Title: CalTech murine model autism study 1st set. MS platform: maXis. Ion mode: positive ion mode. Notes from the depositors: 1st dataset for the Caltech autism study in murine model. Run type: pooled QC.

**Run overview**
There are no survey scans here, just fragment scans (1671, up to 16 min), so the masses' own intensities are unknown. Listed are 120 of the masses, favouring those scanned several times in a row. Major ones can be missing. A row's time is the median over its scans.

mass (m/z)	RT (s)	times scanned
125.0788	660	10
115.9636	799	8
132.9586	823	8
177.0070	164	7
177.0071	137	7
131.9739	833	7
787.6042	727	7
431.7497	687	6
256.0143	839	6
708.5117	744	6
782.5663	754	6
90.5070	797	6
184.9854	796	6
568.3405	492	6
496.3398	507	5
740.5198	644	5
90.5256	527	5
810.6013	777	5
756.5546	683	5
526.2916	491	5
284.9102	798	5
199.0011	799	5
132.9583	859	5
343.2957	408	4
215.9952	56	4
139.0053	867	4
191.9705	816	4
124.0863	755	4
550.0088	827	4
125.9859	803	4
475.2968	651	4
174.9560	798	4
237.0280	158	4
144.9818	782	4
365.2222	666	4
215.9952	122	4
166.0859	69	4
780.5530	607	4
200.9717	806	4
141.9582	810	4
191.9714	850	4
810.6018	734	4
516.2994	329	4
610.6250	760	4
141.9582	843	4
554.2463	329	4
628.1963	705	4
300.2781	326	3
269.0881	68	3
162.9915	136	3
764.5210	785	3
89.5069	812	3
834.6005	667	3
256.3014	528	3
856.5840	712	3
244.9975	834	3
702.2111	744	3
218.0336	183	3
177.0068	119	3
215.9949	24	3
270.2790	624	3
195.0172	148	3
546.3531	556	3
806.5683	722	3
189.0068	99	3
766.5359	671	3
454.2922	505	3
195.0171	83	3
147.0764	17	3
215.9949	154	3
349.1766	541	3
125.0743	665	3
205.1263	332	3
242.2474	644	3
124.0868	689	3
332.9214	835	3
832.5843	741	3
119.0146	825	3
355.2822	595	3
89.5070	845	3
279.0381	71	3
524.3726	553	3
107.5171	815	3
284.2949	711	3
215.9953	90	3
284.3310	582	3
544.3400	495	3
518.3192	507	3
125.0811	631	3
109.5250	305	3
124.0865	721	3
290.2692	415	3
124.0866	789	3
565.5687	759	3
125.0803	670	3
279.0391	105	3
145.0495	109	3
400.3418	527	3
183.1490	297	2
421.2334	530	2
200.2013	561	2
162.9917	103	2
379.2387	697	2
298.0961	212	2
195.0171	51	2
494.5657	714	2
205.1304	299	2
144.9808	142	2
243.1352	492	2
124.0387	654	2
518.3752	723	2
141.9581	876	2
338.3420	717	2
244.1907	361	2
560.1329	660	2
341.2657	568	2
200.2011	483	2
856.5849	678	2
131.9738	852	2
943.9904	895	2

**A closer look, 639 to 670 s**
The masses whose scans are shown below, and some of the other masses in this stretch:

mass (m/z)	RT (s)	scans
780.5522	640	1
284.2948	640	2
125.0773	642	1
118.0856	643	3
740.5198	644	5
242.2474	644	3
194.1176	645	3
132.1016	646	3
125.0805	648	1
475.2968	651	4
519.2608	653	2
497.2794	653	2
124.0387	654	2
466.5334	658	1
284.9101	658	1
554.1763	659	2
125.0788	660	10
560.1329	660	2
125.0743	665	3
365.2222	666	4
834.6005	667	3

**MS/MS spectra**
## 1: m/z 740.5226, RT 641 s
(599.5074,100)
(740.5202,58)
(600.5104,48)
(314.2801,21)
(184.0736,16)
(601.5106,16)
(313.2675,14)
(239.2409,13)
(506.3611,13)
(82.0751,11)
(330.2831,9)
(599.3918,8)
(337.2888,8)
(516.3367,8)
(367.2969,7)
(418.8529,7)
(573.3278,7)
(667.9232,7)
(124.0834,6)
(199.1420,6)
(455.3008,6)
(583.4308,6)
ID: The ion is C41H75NO8P+.

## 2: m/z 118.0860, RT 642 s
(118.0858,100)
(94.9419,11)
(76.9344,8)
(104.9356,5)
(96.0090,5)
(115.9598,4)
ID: Ion formula probably C5H12NO2+.

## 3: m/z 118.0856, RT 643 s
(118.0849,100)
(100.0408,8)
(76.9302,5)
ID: Ion formula probably C5H12NO2+. A better scan would help confirm this.

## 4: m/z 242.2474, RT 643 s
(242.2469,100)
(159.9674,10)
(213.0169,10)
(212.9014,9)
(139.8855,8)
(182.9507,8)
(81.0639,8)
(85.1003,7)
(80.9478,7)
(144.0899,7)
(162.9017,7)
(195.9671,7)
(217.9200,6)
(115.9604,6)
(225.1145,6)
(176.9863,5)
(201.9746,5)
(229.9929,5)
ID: Ion formula probably C15H32NO+. A better scan would help confirm this.

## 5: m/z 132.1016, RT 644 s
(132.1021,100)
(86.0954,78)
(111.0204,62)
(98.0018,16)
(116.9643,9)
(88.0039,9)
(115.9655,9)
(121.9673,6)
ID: The ion is C6H14NO2+. A better scan would help confirm this.

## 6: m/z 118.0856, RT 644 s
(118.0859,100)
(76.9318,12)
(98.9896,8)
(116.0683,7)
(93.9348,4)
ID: Ion formula probably C5H12NO2+. A better scan would help confirm this.

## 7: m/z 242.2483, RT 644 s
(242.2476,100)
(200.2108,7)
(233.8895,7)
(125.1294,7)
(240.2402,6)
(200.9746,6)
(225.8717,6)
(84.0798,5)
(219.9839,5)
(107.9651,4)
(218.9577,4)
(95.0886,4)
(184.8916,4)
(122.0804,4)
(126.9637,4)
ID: Ion formula probably C15H32NO+. A better scan would help confirm this.

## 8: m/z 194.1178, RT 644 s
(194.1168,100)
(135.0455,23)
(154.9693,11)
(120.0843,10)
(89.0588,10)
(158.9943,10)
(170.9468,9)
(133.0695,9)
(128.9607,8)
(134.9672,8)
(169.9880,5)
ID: The ion is C11H16NO2+. A better scan would help confirm this.

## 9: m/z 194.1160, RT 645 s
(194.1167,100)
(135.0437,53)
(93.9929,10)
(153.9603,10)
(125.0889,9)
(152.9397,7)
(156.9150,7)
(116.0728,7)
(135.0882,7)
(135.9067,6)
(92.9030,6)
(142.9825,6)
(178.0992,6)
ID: Ion C11H16NO2+, likely [M+H]+ of C11H15NO2; structure open. A better scan would help confirm this.
Peaks: 93.9929 = C4NO2+ (C7H16 lost); 135.0437 = C8H7O2+ (C3H9N lost); 178.0992 = C11H14O2+•; 194.1167 = precursor
Candidates for C11H15NO2 [M+H]+, with the chance of each: 1,3-Benzodioxolylbutanamine, CCC(N)Cc1ccc2c(c1)OCO2 0.08; CC(N)CCc1ccc2cc1OCO2 0.03; other 0.89

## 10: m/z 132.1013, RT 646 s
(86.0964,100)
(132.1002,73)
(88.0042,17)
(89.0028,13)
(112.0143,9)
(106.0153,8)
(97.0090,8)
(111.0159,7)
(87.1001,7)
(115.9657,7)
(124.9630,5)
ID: Ion C6H14NO2+, likely [M+H]+ of C6H13NO2; structure open. A better scan would help confirm this.
Peaks: 86.0964 = C5H12N+ (CH2O2 lost); 132.1002 = precursor
Candidates for C6H13NO2 [M+H]+, with the chance of each: Leucine, CC(C)CC(N)C(=O)O 0.47; Isoleucine, CCC(C)C(N)C(=O)O 0.06; other 0.47

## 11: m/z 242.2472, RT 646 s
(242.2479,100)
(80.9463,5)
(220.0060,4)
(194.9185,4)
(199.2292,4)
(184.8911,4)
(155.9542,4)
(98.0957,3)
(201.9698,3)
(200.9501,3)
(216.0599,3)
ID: Ion formula probably C15H32NO+. A better scan would help confirm this.

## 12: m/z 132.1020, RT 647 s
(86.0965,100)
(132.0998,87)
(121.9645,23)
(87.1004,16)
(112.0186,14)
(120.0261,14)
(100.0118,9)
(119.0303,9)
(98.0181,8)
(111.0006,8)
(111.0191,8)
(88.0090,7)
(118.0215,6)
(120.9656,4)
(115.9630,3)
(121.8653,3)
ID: Mass differences fit CH2O2 to 86.0965. No formula scored well. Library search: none.

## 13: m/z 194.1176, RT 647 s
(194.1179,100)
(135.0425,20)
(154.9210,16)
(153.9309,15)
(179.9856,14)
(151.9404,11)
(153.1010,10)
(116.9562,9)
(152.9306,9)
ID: Ion formula probably C11H16NO2+.

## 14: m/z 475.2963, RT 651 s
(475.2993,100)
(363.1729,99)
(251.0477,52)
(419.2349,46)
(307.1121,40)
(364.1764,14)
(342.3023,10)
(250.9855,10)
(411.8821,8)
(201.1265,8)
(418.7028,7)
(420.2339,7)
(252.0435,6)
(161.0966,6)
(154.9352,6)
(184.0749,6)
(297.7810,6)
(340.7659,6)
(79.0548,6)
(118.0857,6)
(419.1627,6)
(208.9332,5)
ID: Ion formula probably C28H44O4P+.
Peaks: 79.0548 = C6H7+; 161.0966 = C11H13O+; 201.1265 = C14H17O+; 363.1729 = C20H28O4P+ (C8H16 lost); 419.2349 = C24H36O4P+ (C4H8 lost); 475.2993 = precursor
Candidates for C28H43O4P [M+H]+, with the chance of each: CC(C)(C)CC(C)(C)c1ccc(OP(=O)(O)Oc2ccc(C(C)(C)CC(C)(C)C)cc2)cc1 0.15; bis(4-tert-butylphenyl) 2-ethylhexyl phosphate, CCCCC(CC)COP(=O)(Oc1ccc(C(C)(C)C)cc1)Oc1ccc(C(C)(C)C)cc1 0.05; bis(2,4-ditert-butylphenyl) hydrogen phosphate, CC(C)(C)c1ccc(OP(=O)(O)Oc2ccc(C(C)(C)C)cc2C(C)(C)C)c(C(C)(C)C)c1 0.04; other 0.76

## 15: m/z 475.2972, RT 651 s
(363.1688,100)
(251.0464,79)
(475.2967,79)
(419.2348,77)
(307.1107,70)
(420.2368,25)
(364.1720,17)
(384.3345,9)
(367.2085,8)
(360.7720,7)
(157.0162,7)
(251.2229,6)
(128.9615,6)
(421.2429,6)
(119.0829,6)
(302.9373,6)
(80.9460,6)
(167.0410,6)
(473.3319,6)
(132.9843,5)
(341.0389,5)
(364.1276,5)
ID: [M+H]+ of C28H43O4P; best candidate, uncertain: bis(2,4-ditert-butylphenyl) hydrogen phosphate, CC(C)(C)c1ccc(OP(=O)(O)Oc2ccc(C(C)(C)C)cc2C(C)(C)C)c(C(C)(C)C)c1. A better scan would help confirm this.
Peaks: 363.1688 = C20H28O4P+ (C8H16 lost); 419.2348 = C24H36O4P+ (C4H8 lost); 475.2967 = precursor
Candidates for C28H43O4P [M+H]+, with the chance of each: bis(2,4-ditert-butylphenyl) hydrogen phosphate, CC(C)(C)c1ccc(OP(=O)(O)Oc2ccc(C(C)(C)C)cc2C(C)(C)C)c(C(C)(C)C)c1 0.54; other 0.46

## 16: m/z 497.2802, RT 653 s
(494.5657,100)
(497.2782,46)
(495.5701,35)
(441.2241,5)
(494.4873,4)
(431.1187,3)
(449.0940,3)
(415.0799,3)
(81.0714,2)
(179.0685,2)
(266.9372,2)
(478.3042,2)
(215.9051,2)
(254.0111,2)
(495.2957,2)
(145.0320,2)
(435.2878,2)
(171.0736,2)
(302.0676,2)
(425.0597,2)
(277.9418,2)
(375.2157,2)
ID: Comes out with scan 15, and together they fit one molecule, C28H43O4P, as [M+H]+ there and [M+Na]+ here. The ion is then C28H43NaO4P+.

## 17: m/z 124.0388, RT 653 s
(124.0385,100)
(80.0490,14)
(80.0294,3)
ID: Ion formula probably C6H6NO2+. A better scan would help confirm this.
Peaks: 80.0490 = C5H6N+ (CO2 lost); 124.0385 = precursor
Candidates for C6H5NO2 [M+H]+, with the chance of each: nicotinic acid, O=C(O)c1cccnc1 0.31; Picolinic acid, O=C(O)c1ccccn1 0.11; Isonicotinic acid, O=C(O)c1ccncc1 0.05; other 0.53

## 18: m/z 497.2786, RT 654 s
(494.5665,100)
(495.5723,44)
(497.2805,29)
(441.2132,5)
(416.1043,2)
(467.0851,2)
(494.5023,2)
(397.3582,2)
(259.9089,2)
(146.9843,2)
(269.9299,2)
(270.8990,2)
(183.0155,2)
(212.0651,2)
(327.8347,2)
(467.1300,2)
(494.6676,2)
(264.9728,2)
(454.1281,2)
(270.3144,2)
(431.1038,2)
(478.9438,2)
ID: Comes out with scan 15, and the two masses fit one molecule, C28H43O4P, as [M+H]+ there and [M+Na]+ here. That would make the ion C28H43NaO4P+.

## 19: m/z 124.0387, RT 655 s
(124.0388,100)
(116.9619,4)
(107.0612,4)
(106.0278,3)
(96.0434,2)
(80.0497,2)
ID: Ion C6H6NO2+, likely [M+H]+ of C6H5NO2; structure open.
Peaks: 80.0497 = C5H6N+ (CO2 lost); 96.0434 = C5H6NO+ (CO lost); 106.0278 = C6H4NO+ (H2O lost); 124.0388 = precursor
Candidates for C6H5NO2 [M+H]+, with the chance of each: nicotinic acid, O=C(O)c1cccnc1 0.26; 2-hydroxy-4-iminocyclohexa-2,5-dien-1-one, N=C1C=CC(=O)C(O)=C1 0.10; Isonicotinic acid, O=C(O)c1ccncc1 0.03; other 0.61

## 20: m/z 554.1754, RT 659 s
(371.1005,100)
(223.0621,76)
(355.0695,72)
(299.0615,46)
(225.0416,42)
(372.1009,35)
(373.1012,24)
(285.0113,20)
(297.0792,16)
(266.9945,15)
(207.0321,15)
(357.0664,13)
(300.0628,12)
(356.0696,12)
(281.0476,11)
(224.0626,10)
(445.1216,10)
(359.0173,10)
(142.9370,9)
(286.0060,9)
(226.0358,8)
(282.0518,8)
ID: No formula scored well. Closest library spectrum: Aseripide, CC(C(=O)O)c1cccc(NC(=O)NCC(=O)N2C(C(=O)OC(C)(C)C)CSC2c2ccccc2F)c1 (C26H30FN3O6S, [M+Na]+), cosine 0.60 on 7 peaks; too weak to name it.

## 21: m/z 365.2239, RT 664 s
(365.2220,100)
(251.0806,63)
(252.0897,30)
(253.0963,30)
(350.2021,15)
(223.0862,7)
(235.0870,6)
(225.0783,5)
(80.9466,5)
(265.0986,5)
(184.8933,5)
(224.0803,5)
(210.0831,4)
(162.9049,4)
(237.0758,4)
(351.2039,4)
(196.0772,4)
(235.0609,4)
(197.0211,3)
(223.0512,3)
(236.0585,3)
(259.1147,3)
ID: Tentatively 1-(methylamino)-4-(octylamino)anthracene-9,10-dione, CCCCCCCCNc1ccc(NC)c2c1C(=O)c1ccccc1C2=O or a related isomer (C23H28N2O2, [M+H]+).
Peaks: 223.0862 = C14H11N2O+ (C9H18O lost); 235.0870 = C15H11N2O+ (C8H18O lost); 251.0806 = C15H11N2O2+ (C8H18 lost); 252.0897 = C15H12N2O2+•; 253.0963 = C15H13N2O2+ (C8H16 lost); 365.2220 = precursor
Candidates for C23H28N2O2 [M+H]+, with the chance of each: 1-(methylamino)-4-(octylamino)anthracene-9,10-dione, CCCCCCCCNc1ccc(NC)c2c1C(=O)c1ccccc1C2=O 0.23; 1-(2-ethylhexylamino)-4-(methylamino)anthracene-9,10-dione, CCCCC(CC)CNc1ccc(NC)c2c1C(=O)c1ccccc1C2=O 0.20; other 0.57

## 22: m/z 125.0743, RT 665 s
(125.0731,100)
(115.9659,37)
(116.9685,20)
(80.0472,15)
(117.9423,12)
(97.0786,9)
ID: Reads as inorganic or metal-containing ion. A better scan would help confirm this.

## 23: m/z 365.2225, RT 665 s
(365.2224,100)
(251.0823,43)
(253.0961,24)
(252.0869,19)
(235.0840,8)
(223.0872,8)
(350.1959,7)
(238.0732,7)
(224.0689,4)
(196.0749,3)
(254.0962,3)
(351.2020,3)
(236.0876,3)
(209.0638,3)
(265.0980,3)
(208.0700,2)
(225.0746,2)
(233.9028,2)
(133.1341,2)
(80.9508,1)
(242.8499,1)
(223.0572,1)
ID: Tentatively 1-(methylamino)-4-(octylamino)anthracene-9,10-dione, CCCCCCCCNc1ccc(NC)c2c1C(=O)c1ccccc1C2=O or a related isomer (C23H28N2O2, [M+H]+).
Peaks: 196.0749 = C13H10NO+ (C10H19NO lost); 223.0872 = C14H11N2O+ (C9H18O lost); 224.0689 = C14H10NO2+ (C9H19N lost); 235.0840 = C15H11N2O+ (C8H18O lost); 238.0732 = C14H10N2O2+•; 251.0823 = C15H11N2O2+ (C8H18 lost); 253.0961 = C15H13N2O2+ (C8H16 lost); 265.0980 = C16H13N2O2+ (C7H16 lost); 350.1959 = C22H26N2O2+•; 365.2224 = precursor
Candidates for C23H28N2O2 [M+H]+, with the chance of each: 1-(methylamino)-4-(octylamino)anthracene-9,10-dione, CCCCCCCCNc1ccc(NC)c2c1C(=O)c1ccccc1C2=O 0.23; 1-(2-ethylhexylamino)-4-(methylamino)anthracene-9,10-dione, CCCCC(CC)CNc1ccc(NC)c2c1C(=O)c1ccccc1C2=O 0.20; other 0.57

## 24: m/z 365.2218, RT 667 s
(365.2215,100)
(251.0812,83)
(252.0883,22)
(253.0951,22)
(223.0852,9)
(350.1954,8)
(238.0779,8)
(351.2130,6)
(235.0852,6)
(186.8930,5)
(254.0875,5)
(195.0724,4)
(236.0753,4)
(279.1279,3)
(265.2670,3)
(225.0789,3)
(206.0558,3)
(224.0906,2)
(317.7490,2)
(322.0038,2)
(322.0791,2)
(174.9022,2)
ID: Tentatively 1-(methylamino)-4-(octylamino)anthracene-9,10-dione, CCCCCCCCNc1ccc(NC)c2c1C(=O)c1ccccc1C2=O or a related isomer (C23H28N2O2, [M+H]+).
Peaks: 223.0852 = C14H11N2O+ (C9H18O lost); 235.0852 = C15H11N2O+ (C8H18O lost); 251.0812 = C15H11N2O2+ (C8H18 lost); 252.0883 = C15H12N2O2+•; 253.0951 = C15H13N2O2+ (C8H16 lost); 350.1954 = C22H26N2O2+•; 365.2215 = precursor
Candidates for C23H28N2O2 [M+H]+, with the chance of each: 1-(methylamino)-4-(octylamino)anthracene-9,10-dione, CCCCCCCCNc1ccc(NC)c2c1C(=O)c1ccccc1C2=O 0.23; 1-(2-ethylhexylamino)-4-(methylamino)anthracene-9,10-dione, CCCCC(CC)CNc1ccc(NC)c2c1C(=O)c1ccccc1C2=O 0.20; other 0.57

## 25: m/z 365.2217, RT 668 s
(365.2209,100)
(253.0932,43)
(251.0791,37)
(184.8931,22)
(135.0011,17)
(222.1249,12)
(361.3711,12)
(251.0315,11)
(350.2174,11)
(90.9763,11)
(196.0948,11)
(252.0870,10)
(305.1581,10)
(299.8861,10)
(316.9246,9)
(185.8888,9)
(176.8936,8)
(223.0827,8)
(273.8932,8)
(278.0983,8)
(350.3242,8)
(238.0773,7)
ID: Ion formula probably C23H29N2O2+.

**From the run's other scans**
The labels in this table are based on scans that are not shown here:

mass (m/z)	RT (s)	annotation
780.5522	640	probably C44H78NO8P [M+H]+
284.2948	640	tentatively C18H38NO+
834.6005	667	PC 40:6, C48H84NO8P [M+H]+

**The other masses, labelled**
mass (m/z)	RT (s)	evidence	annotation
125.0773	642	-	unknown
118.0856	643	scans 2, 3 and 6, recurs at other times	tentatively C5H12NO2+ (perhaps background, or a peak's tail)
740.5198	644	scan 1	probably C41H75NO8P+
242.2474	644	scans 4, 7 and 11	tentatively C15H32NO+
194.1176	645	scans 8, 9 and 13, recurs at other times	probably C11H15NO2 [M+H]+ (perhaps background, or a peak's tail)
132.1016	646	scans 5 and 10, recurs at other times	probably C6H13NO2 [M+H]+ (perhaps background, or a peak's tail)
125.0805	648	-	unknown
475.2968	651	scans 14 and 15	tentatively bis(2,4-ditert-butylphenyl) hydrogen phosphate, C28H43O4P [M+H]+, usually a lab contaminant
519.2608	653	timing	probably [M+2Na-H]+ of the molecule that gives 475.2968 (C28H43O4P), usually a lab contaminant
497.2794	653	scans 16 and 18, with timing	probably [M+Na]+ of the molecule that gives 475.2968 (C28H43O4P), usually a lab contaminant
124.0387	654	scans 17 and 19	probably C6H5NO2 [M+H]+
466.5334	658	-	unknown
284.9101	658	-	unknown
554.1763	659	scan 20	unknown
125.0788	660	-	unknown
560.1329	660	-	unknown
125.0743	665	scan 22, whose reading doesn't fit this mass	unknown
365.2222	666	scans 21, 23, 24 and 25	tentatively 1-(methylamino)-4-(octylamino)anthracene-9,10-dione or an isomer, C23H28N2O2 [M+H]+, usually a lab contaminant

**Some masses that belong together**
- At 651 s, 3 masses probably come from one molecule, tentatively bis(2,4-ditert-butylphenyl) hydrogen phosphate (C28H43O4P), usually a lab contaminant: 475.2968 [M+H]+, 497.2794 [M+Na]+ and 519.2608 [M+2Na-H]+.